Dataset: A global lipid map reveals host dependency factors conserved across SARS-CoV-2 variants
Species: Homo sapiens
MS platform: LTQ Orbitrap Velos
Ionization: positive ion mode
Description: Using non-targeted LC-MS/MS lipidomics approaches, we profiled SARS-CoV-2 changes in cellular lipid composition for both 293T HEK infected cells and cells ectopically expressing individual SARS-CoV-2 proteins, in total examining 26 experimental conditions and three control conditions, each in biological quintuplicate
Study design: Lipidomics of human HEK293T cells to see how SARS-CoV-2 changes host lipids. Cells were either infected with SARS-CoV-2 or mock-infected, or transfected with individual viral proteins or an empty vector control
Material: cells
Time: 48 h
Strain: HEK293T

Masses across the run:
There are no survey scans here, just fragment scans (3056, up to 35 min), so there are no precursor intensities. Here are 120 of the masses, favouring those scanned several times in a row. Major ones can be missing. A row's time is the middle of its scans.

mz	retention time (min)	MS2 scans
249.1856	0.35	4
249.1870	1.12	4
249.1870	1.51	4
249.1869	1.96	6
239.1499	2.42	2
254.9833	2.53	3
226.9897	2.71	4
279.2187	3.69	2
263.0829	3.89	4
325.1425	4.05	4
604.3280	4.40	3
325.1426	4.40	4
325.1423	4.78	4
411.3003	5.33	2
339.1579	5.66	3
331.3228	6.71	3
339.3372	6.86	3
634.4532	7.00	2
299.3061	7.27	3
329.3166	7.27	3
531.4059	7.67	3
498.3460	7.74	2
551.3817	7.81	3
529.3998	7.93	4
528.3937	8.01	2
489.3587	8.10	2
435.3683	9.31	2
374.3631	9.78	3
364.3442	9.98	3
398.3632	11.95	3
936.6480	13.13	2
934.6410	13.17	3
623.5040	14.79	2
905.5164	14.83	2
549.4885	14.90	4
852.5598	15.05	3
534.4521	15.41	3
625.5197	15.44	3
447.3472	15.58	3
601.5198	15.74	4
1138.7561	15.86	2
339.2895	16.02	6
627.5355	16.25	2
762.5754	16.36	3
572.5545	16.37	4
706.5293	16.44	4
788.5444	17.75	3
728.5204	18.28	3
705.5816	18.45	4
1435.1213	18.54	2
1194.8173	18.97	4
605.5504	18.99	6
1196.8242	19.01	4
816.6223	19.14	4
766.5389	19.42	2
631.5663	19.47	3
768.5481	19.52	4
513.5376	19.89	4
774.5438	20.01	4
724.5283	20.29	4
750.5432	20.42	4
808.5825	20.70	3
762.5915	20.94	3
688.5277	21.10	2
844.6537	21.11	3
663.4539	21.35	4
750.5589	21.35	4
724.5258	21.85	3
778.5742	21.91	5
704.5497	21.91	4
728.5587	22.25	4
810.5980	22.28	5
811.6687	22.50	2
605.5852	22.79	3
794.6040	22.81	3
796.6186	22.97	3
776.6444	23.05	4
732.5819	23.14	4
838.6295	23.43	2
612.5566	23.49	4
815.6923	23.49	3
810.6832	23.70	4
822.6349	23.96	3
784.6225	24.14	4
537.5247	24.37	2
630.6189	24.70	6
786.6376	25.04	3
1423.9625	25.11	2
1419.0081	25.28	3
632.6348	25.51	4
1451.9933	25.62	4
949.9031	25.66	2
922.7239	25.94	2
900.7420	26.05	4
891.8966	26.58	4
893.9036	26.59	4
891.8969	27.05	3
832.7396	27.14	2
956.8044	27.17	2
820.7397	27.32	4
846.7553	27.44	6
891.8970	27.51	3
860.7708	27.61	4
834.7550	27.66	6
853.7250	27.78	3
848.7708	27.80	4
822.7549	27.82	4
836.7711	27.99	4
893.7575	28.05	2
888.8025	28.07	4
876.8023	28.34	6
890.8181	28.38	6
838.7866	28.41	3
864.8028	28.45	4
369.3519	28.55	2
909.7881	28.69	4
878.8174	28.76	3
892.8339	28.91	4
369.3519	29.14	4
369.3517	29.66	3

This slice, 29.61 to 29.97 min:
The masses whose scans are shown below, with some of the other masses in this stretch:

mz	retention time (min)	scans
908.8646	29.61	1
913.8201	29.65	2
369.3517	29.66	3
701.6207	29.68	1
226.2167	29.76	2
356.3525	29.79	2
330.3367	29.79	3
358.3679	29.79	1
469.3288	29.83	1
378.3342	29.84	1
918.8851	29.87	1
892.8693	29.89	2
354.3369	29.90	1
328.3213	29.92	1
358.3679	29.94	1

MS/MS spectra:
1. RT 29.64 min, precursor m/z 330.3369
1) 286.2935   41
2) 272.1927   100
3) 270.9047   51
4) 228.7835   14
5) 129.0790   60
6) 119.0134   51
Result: C20H44NO2+; most likely C20H40O2 as [M+NH4]+. No structure assigned. Much of the strong signal is not assigned to this ion.

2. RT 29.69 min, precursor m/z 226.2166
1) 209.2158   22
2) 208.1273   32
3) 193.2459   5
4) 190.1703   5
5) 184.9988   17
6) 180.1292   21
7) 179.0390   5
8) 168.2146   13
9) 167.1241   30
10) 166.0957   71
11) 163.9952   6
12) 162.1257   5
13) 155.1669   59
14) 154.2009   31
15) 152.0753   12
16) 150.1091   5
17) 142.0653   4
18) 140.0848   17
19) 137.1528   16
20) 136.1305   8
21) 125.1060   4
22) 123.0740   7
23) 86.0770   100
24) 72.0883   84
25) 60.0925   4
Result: Best ion formula, uncertain: C14H28NO+. This scan alone may not settle the call. Much of the strong signal is not assigned to this ion.

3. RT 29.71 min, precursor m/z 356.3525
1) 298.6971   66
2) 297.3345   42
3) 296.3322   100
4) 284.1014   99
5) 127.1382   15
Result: Composition C22H46NO2+; not identified further. Much of the strong signal is not assigned to this ion.

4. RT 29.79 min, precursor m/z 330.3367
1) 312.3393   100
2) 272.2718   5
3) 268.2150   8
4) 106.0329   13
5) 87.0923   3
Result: Best ion formula, uncertain: C20H44NO2+. Much of the strong signal is not assigned to this ion.

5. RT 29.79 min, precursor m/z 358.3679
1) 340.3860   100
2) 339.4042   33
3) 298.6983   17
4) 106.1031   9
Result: Best ion formula, uncertain: C22H48NO2+. This scan alone may not settle the call. Much of the strong signal is not assigned to this ion.

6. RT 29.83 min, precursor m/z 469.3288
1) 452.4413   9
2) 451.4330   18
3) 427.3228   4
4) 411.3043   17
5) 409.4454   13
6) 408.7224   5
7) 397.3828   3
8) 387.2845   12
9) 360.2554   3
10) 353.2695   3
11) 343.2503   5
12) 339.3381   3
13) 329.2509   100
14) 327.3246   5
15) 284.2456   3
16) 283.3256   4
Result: Best ion formula, uncertain: C28H46NaO4+. This scan alone may not settle the call. Much of the strong signal is not assigned to this ion.

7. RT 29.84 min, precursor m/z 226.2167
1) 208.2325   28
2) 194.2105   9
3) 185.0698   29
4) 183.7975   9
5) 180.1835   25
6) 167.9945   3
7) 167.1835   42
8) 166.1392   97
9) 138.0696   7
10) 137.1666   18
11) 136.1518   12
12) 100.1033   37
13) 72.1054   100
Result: Best ion formula, uncertain: C14H28NO+. This scan alone may not settle the call. Much of the strong signal is not assigned to this ion.

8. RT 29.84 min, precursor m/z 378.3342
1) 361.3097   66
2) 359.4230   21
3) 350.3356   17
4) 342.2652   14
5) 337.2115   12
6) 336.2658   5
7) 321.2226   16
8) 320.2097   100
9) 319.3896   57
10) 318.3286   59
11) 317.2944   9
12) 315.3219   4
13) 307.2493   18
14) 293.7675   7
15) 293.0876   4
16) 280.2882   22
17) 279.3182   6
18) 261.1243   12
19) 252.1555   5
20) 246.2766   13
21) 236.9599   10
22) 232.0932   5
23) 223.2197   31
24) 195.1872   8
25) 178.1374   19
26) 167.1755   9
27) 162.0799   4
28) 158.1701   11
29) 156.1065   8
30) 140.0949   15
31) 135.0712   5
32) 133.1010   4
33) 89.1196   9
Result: Composition C22H45NNaO2+; not identified further. This ion alone may not settle the call. Much of the strong signal is not assigned to this ion.

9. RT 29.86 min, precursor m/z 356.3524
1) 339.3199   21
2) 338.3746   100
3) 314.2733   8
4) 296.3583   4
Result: Best ion formula, uncertain: C22H46NO2+. Much of the strong signal is not assigned to this ion.

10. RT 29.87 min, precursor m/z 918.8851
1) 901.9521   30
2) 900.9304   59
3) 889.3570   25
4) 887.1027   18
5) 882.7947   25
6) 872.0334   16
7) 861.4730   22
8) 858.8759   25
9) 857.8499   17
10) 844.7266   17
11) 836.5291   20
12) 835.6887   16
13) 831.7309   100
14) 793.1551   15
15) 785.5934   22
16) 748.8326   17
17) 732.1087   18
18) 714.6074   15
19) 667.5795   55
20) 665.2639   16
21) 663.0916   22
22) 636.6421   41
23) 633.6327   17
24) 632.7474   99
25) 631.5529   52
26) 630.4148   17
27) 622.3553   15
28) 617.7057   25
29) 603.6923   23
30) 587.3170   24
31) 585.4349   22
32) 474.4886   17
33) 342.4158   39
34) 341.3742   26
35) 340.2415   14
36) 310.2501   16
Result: Best ion formula, uncertain: C59H116NO5+. This scan alone may not settle the call.

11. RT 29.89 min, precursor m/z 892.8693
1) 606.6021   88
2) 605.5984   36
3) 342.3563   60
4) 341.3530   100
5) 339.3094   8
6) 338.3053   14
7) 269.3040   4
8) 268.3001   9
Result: Best ion formula, uncertain: C57H114NO5+. This scan alone may not settle the call. Much of the strong signal is not assigned to this ion.

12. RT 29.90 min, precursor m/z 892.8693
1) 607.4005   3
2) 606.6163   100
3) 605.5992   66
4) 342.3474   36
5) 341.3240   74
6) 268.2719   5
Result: Best ion formula, uncertain: C57H114NO5+.

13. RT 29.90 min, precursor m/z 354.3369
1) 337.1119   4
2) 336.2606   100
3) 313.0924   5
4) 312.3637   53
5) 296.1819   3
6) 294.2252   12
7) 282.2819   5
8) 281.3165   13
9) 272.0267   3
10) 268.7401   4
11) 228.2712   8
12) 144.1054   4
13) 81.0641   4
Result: Best ion formula, uncertain: C22H44NO2+. Much of the strong signal is not assigned to this ion.

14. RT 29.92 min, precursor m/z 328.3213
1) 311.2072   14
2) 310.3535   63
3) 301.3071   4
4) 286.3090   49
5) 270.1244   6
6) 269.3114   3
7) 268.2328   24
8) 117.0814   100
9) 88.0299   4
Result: Composition C20H42NO2+; not identified further. This scan alone may not settle the call. Much of the strong signal is not assigned to this ion.

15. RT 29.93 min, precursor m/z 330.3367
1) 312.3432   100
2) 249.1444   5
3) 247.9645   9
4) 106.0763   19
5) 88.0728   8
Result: Best ion formula, uncertain: C20H44NO2+. Much of the strong signal is not assigned to this ion.

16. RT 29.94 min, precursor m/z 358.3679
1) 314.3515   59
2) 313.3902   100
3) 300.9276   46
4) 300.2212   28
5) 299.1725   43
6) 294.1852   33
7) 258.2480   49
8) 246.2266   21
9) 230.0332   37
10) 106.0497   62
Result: Best ion formula, uncertain: C22H48NO2+.

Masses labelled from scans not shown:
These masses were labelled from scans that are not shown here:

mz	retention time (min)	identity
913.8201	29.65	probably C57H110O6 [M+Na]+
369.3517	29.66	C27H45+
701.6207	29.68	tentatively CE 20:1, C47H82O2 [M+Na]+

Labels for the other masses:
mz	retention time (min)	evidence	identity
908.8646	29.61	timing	probably [M+NH4]+ of the molecule that gives 913.8201 (C57H110O6)
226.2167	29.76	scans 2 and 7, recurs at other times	tentatively C14H28NO+ (the spectrum may be mixed) (perhaps background, or a peak's tail)
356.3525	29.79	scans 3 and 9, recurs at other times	probably C22H46NO2+ (the spectrum may be mixed) (perhaps background, or a peak's tail)
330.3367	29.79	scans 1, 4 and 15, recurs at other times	probably C20H40O2 [M+NH4]+ (the spectrum may be mixed) (perhaps background, or a peak's tail)
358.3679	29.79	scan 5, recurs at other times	tentatively C22H48NO2+ (the spectrum may be mixed) (perhaps background, or a peak's tail)
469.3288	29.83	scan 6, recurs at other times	tentatively C28H46NaO4+ (the spectrum may be mixed) (perhaps background, or a peak's tail)
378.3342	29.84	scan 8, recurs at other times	probably C22H45NNaO2+ (the spectrum may be mixed) (perhaps background, or a peak's tail)
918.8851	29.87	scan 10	tentatively C59H116NO5+
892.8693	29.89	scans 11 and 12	tentatively C57H114NO5+ (the spectrum may be mixed)
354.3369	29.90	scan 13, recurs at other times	tentatively C22H44NO2+ (the spectrum may be mixed) (perhaps background, or a peak's tail)
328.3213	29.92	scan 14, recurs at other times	probably C20H42NO2+ (the spectrum may be mixed) (perhaps background, or a peak's tail)
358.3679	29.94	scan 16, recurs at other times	tentatively C22H48NO2+ (perhaps background, or a peak's tail)

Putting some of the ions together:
- At 29.65 min, 2 masses probably come from one molecule, C57H110O6: 913.8201 [M+Na]+ and 908.8646 [M+NH4]+.